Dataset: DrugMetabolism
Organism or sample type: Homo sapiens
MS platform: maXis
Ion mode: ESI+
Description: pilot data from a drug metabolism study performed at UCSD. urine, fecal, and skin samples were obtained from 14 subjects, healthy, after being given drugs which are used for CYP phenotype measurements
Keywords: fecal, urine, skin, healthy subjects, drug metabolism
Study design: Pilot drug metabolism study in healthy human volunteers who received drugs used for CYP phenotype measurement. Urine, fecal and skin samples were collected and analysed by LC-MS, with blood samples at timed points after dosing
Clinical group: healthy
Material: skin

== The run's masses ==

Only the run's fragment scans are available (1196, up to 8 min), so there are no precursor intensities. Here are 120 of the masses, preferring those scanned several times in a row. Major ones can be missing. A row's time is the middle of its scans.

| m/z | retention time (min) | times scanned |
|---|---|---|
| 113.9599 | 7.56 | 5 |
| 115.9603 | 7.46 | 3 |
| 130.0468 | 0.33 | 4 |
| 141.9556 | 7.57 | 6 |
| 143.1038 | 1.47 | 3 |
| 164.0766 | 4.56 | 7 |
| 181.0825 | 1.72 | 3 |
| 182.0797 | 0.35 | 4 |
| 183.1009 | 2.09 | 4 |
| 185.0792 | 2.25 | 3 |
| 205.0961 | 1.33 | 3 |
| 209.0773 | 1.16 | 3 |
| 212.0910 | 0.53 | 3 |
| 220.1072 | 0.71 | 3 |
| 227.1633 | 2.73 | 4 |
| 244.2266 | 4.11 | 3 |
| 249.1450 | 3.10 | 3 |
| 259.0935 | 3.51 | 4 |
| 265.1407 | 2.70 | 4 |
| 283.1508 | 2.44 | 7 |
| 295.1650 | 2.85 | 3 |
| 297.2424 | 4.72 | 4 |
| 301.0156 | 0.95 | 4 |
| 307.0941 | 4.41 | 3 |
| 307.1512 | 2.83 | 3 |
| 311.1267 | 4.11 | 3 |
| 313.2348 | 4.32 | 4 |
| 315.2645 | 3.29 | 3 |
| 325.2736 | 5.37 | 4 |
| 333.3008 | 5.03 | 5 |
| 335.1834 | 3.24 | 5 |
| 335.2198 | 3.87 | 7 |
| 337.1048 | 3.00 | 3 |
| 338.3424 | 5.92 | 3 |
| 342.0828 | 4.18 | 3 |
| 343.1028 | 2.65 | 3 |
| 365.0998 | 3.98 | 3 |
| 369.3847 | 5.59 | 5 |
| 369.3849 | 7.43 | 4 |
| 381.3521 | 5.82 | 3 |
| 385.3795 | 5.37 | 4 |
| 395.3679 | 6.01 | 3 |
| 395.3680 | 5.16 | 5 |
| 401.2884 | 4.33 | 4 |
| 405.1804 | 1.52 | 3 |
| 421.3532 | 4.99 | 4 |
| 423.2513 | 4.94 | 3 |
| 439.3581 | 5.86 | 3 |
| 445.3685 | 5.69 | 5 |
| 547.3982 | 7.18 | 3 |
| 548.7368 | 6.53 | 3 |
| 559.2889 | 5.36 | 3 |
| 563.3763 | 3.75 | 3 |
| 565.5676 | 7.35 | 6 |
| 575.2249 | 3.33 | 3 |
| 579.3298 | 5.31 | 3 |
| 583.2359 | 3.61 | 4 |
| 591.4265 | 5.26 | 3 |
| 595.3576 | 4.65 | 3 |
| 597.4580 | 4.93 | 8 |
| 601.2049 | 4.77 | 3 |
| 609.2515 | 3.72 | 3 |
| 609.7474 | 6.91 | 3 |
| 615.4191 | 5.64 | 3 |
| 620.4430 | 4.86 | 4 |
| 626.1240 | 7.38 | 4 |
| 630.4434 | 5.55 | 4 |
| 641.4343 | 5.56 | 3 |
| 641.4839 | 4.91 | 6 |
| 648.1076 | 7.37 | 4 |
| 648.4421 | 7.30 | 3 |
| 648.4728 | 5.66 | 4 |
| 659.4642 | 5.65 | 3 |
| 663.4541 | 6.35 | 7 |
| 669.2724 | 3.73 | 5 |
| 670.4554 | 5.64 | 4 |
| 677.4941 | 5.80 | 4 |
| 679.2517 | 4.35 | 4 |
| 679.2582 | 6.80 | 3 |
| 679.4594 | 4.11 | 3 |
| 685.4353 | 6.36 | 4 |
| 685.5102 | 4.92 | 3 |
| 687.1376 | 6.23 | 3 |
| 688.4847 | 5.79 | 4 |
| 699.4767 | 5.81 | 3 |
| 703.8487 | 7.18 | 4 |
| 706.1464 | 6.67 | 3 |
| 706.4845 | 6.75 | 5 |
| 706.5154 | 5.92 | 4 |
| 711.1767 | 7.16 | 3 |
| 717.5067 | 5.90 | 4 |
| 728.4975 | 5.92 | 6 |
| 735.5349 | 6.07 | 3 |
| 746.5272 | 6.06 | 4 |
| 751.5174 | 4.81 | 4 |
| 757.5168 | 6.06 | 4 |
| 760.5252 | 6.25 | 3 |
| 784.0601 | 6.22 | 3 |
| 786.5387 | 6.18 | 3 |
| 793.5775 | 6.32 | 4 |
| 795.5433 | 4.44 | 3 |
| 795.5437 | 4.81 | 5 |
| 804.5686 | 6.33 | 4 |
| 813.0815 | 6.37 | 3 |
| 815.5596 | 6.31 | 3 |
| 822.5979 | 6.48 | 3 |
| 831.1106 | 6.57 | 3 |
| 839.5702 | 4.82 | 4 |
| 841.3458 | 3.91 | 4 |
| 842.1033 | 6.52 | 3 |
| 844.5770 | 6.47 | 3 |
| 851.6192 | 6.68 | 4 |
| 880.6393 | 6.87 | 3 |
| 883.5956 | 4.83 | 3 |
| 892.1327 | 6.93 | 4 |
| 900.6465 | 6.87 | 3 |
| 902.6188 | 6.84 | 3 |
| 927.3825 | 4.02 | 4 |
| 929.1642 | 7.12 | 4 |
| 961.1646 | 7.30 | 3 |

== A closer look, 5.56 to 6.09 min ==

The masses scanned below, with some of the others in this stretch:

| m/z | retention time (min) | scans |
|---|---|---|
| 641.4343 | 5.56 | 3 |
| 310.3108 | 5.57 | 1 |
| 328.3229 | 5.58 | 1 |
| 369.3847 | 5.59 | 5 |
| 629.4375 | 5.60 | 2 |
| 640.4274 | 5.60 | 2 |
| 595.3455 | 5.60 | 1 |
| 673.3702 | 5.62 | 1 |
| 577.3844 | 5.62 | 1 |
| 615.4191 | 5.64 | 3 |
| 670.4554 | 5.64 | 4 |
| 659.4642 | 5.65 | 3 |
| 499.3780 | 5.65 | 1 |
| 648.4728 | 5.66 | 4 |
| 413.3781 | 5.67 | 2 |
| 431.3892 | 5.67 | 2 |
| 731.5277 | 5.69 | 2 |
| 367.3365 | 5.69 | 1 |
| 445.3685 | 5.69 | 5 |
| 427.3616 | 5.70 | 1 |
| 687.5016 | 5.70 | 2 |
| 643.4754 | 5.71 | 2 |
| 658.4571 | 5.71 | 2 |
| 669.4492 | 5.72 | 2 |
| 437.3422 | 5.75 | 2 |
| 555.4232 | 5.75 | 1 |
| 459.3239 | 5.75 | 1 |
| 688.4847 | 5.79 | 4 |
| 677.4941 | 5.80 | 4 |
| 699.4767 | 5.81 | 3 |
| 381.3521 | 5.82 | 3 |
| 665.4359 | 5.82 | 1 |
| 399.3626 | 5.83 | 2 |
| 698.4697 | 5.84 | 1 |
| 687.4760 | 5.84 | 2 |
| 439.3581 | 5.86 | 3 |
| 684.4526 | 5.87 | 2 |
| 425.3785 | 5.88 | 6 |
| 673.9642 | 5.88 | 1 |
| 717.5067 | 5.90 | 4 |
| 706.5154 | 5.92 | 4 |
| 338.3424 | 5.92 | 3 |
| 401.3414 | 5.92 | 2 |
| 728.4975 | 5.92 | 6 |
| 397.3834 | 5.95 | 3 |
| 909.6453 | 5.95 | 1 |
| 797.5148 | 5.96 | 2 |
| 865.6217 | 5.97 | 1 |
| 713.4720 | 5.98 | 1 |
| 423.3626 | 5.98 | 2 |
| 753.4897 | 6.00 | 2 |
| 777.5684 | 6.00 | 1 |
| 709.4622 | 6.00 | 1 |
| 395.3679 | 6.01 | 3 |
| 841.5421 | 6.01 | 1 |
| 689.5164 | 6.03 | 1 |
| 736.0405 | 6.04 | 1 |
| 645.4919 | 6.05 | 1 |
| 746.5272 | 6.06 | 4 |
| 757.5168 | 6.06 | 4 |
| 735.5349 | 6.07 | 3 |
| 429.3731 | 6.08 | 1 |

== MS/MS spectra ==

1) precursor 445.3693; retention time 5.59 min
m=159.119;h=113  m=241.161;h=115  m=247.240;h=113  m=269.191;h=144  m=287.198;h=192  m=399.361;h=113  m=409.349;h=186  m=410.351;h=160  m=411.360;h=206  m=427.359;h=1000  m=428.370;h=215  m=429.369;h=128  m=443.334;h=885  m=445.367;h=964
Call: Ion formula C29H49O3+; adduct and structure open. This scan alone may not settle the call.

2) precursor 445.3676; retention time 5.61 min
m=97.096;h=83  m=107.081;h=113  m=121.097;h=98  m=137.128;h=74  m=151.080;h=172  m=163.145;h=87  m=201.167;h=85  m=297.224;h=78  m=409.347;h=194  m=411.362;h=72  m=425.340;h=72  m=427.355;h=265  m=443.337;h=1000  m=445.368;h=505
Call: Ion formula probably C29H49O3+.

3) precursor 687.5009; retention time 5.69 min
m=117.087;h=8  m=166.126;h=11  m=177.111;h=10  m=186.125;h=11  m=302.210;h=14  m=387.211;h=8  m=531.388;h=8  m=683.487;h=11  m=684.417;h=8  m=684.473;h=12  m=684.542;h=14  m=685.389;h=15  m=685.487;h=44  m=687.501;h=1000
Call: Ion formula probably C36H72NaO10+. Another ion of the same compound would help confirm this.

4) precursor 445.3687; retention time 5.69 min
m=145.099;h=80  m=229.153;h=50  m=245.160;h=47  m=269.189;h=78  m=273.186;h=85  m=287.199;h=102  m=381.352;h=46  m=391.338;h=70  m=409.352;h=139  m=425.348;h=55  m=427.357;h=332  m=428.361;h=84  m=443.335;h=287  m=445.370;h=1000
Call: Ion formula probably C29H49O3+.

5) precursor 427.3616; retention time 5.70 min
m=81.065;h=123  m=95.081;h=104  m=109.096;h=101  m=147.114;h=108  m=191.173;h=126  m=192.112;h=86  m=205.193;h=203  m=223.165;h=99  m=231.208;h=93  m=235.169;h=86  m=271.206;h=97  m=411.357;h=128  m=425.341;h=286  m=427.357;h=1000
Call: Ion formula probably C29H47O2+. This scan alone may not settle the call.

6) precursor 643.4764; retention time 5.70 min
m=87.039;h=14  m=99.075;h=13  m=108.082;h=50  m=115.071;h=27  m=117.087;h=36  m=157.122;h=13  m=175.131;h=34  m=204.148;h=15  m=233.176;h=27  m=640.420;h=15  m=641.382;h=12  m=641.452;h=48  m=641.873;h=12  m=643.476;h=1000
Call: Ion formula probably C36H67O9+. This scan alone may not settle the call.

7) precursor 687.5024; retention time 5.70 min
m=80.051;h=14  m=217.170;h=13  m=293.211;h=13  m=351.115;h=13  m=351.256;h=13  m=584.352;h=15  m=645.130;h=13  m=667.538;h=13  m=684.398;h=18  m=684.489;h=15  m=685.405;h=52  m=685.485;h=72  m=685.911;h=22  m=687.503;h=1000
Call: Ion formula probably C36H72NaO10+. Another ion of the same compound would help confirm this.

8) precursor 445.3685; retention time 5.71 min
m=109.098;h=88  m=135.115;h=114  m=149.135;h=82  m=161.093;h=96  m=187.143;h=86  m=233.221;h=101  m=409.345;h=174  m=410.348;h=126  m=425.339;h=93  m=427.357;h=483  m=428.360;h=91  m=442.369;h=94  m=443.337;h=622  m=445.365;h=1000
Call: Ion formula probably C29H49O3+.

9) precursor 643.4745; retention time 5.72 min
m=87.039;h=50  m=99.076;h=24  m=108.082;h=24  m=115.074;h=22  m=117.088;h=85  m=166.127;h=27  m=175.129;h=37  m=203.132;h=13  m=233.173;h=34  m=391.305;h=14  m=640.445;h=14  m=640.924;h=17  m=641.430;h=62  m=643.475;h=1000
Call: Ion formula probably C36H67O9+. This scan alone may not settle the call.

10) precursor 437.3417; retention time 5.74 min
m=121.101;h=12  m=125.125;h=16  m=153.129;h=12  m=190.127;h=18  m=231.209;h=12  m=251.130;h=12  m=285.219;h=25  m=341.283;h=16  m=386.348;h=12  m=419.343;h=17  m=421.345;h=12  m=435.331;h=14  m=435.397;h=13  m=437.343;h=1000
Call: Ion formula probably C30H45O2+. This scan alone may not settle the call.

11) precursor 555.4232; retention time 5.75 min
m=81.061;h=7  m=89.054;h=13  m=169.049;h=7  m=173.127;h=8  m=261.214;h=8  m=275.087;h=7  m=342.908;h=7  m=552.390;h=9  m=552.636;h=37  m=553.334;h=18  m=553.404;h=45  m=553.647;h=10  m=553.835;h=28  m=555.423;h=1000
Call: Ion formula probably C30H60NaO7+. Another ion of the same compound would help confirm this.

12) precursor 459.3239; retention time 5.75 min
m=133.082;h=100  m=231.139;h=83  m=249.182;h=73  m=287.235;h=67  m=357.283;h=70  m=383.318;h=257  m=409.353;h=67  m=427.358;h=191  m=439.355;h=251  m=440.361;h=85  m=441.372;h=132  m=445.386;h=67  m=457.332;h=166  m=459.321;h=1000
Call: Ion formula probably C30H44NaO2+. Another ion of the same compound would help confirm this.

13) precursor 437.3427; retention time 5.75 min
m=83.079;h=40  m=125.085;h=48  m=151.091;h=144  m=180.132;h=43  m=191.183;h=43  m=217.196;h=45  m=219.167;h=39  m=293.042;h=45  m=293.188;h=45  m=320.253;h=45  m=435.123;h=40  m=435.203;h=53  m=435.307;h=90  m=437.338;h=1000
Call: Ion formula probably C30H45O2+. This scan alone may not settle the call.

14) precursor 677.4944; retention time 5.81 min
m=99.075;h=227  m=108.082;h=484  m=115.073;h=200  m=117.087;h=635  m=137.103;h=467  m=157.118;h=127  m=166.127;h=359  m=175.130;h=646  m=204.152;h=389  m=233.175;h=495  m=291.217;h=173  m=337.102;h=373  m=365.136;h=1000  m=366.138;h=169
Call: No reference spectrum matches. Formula: undetermined. Small ions: 108.082 C7H10N+.

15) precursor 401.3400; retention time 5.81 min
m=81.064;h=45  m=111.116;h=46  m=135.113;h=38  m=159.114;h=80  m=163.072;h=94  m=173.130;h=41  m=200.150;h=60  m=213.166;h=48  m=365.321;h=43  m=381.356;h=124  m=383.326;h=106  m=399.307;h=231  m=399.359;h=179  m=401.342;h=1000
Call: Ion formula probably C27H45O2+.

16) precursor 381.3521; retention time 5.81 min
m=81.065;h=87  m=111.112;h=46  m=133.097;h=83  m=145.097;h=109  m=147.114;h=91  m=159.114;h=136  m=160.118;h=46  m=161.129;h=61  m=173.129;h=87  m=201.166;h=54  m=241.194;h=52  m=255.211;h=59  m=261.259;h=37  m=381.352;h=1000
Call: Ion formula probably C28H45+. This scan alone may not settle the call.

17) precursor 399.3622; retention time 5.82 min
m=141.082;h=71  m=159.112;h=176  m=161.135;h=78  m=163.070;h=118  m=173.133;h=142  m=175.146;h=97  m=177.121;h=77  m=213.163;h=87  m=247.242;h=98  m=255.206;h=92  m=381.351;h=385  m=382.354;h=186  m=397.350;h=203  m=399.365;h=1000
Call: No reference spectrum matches. Formula: undetermined. Precursor loses H2O to 381.351.

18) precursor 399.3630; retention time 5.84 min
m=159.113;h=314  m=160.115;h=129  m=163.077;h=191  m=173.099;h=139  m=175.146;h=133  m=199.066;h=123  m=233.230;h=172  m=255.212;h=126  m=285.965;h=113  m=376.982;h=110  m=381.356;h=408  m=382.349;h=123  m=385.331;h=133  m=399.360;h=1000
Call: Ion formula probably C28H47O+. This scan alone may not settle the call.

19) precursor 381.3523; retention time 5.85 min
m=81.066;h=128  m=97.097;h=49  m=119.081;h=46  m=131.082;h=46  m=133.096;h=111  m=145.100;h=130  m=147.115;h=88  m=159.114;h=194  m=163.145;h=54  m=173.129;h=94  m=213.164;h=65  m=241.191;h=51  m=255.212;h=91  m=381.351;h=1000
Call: Ion formula probably C28H45+. This scan alone may not settle the call.

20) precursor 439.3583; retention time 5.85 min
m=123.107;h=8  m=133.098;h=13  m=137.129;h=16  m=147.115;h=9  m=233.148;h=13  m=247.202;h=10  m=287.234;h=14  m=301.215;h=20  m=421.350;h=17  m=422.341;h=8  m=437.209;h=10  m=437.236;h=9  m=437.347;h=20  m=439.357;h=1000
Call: Ion formula probably C30H47O2+.

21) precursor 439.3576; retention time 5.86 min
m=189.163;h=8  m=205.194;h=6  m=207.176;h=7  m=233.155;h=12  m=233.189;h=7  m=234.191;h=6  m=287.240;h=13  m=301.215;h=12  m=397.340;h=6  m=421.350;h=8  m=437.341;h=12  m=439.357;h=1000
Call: Ion formula probably C30H47O2+.

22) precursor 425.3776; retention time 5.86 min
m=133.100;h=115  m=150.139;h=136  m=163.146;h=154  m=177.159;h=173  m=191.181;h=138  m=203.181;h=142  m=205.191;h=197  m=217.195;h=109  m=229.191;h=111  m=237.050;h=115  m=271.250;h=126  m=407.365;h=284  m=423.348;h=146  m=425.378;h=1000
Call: Ion formula C30H49O+; adduct and structure open.

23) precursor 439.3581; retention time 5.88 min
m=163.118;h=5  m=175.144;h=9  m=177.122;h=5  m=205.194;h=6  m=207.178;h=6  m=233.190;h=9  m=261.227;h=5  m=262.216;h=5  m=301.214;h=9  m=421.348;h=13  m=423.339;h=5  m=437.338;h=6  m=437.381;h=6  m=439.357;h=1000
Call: Ion formula probably C30H47O2+.

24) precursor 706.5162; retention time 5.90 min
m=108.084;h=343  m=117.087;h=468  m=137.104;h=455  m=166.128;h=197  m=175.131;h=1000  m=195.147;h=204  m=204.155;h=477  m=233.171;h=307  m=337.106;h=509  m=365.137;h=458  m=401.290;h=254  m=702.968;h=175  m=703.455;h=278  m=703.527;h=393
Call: Ion formula probably C41H73NO6P+. Another ion of the same compound would help confirm this.

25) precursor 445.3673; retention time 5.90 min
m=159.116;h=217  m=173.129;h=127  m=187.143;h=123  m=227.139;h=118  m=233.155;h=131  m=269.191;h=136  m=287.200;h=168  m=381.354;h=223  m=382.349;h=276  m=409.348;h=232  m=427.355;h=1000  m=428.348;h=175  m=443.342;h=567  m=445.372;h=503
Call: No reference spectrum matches. Tentative formulas, best first: C24H49N2O5+ 0.11. Precursor loses H2O to 427.355.

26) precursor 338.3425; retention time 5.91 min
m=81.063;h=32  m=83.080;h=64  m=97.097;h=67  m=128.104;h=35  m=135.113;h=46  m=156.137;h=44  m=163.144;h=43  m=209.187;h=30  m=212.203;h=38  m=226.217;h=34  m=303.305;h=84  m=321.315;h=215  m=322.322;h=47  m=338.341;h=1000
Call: Probably FA 22:1 amide, C22H43NO, as [M+H]+. Estimated probability 0.75.
Annotated peaks: 338.341 C22H44NO+ precursor; 321.315 C22H41O+ (loss of NH3); 303.305 C22H39+ (loss of H2O + NH3); 226.217 C14H28NO+; 209.187 C14H25O+; 156.137 C9H18NO+

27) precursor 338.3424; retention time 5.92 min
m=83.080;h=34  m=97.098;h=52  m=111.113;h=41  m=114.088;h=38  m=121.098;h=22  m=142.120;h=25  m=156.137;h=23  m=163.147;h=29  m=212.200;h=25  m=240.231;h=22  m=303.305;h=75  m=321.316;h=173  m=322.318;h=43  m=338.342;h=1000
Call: Probably FA 22:1 amide, C22H43NO, as [M+H]+. This scan alone may not settle the call. Estimated probability 0.81.
Annotated peaks: 338.342 C22H44NO+ precursor; 321.316 C22H41O+ (loss of NH3); 303.305 C22H39+ (loss of H2O + NH3); 240.231 C15H30NO+ (loss of C7H14); 212.200 C13H26NO+; 163.147 C12H19+; 156.137 C9H18NO+

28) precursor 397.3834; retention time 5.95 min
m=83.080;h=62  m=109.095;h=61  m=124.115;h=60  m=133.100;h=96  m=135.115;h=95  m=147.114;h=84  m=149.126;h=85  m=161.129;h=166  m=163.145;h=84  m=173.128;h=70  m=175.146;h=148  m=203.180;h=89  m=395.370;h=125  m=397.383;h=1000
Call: Ion formula probably C29H49+.

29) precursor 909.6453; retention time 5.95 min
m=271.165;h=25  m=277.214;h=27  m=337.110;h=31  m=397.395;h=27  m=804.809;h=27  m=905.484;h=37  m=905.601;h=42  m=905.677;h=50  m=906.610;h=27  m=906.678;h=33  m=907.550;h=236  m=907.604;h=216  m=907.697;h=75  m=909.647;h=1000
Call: Ion formula probably C46H94NaO15+. Another ion of the same compound would help confirm this.

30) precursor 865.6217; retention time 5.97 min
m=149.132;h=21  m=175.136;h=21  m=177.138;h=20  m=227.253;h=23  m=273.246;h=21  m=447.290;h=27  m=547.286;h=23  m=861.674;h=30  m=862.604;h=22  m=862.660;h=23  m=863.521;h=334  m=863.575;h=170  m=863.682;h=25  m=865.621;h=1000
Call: Ion formula probably C44H90NaO14+. Another ion of the same compound would help confirm this.

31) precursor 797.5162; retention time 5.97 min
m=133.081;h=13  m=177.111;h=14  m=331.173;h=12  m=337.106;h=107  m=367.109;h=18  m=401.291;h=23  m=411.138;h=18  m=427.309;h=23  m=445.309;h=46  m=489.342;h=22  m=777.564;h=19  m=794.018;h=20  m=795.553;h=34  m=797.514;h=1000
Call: Ion formula probably C45H75NaO8P+. Another ion of the same compound would help confirm this. Estimated probability 0.58.

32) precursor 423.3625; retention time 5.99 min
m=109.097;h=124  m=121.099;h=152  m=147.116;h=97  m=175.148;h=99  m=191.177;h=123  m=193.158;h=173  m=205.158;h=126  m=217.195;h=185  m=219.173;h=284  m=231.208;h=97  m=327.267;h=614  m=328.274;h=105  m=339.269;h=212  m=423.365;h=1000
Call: Ion C30H47O+, likely [M+H]+ of C30H46O; structure open. Estimated probability 0.84.
Annotated peaks: 423.365 C30H47O+ precursor; 339.269 C24H35O+ (loss of C6H12); 327.267 C23H35O+ (loss of C7H12); 231.208 C17H27+; 219.173 C15H23O+; 217.195 C16H25+; 205.158 C14H21O+; 193.158 C13H21O+; 191.177 C14H23+; 175.148 C13H19+; 147.116 C11H15+

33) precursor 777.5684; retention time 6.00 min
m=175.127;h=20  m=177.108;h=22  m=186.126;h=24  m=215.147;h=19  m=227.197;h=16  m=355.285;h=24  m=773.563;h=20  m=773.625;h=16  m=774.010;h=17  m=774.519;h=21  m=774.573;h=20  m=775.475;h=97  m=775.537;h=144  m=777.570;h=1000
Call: Ion formula probably C40H82NaO12+. Another ion of the same compound would help confirm this.

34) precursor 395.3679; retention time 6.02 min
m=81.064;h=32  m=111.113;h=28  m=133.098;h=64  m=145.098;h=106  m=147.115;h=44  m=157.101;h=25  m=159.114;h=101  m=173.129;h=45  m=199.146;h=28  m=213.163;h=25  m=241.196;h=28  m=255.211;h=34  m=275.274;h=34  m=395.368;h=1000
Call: Ion formula probably C29H47+. This scan alone may not settle the call.

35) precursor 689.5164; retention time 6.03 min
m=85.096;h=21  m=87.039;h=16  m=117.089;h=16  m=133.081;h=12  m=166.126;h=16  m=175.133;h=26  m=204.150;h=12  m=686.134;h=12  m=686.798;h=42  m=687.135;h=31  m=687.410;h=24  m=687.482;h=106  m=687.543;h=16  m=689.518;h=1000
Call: Ion formula probably C36H74NaO10+. Another ion of the same compound would help confirm this.

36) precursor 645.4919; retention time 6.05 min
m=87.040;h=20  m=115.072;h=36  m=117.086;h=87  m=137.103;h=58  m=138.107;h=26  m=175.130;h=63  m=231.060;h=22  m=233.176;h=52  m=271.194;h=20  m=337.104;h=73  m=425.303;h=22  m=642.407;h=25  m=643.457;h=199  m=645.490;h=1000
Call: Ion formula C34H70NaO9+; adduct and structure open. Another ion of the same compound would help confirm this.

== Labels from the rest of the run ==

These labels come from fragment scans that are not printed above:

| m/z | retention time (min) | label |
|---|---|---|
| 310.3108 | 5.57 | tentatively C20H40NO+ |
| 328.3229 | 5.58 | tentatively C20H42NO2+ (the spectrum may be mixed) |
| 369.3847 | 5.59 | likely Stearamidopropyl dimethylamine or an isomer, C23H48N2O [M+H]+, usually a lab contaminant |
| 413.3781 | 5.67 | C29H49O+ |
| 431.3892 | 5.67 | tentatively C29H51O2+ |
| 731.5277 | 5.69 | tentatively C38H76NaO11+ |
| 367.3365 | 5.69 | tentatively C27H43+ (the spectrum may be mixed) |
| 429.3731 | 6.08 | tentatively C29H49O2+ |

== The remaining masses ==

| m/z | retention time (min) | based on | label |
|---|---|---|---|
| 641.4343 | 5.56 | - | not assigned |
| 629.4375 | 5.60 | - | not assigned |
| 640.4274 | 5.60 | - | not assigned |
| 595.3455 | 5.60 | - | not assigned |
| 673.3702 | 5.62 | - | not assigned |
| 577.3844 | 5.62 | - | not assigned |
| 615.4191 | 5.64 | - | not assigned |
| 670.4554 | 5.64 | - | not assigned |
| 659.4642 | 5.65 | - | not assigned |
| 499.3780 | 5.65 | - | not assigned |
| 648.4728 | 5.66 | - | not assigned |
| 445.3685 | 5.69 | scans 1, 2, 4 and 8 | probably C29H49O3+ |
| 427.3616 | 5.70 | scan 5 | tentatively C29H47O2+ |
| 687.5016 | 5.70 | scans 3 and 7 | tentatively C36H72NaO10+ |
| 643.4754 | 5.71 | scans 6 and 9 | tentatively C36H67O9+ |
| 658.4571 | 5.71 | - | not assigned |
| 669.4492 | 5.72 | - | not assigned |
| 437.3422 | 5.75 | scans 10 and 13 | tentatively C30H45O2+ |
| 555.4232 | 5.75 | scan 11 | tentatively C30H60NaO7+ |
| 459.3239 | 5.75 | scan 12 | tentatively C30H44NaO2+ |
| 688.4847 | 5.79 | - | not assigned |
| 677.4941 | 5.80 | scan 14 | not assigned |
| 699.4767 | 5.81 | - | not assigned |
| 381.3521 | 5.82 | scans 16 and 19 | tentatively C28H45+ |
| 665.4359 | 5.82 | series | likely a PEG-type polymer or detergent, in a series with steps of C2H4O |
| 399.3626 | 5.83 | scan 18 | tentatively C28H47O+ |
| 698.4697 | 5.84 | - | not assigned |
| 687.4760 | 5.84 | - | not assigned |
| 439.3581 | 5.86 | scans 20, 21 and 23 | tentatively C30H47O2+ |
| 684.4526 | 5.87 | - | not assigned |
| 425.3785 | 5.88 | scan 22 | probably C30H49O+ |
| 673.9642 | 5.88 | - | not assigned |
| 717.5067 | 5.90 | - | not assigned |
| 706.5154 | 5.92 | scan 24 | tentatively C41H73NO6P+ |
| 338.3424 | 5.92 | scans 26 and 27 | likely FA 22:1 amide, C22H43NO [M+H]+, usually a lab contaminant |
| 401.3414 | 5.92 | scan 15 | tentatively C27H45O2+ |
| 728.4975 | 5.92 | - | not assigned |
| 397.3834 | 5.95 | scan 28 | tentatively C29H49+ |
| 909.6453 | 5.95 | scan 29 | tentatively C46H94NaO15+ |
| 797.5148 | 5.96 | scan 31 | tentatively C45H75NaO8P+, in a PEG-type series, so probably a contaminant |
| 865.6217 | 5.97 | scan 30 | tentatively C44H90NaO14+ |
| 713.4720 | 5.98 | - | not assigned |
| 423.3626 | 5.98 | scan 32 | probably C30H46O [M+H]+ |
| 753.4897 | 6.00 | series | likely a PEG-type polymer or detergent, in a series with steps of C2H4O |
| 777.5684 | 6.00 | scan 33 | tentatively C40H82NaO12+ |
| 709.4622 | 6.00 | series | likely a PEG-type polymer or detergent, in a series with steps of C2H4O |
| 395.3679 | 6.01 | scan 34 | tentatively C29H47+ |
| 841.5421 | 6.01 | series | likely a PEG-type polymer or detergent, in a series with steps of C2H4O |
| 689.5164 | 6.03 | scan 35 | tentatively C36H74NaO10+ |
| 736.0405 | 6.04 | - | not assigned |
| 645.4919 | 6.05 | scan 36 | probably C34H70NaO9+ |
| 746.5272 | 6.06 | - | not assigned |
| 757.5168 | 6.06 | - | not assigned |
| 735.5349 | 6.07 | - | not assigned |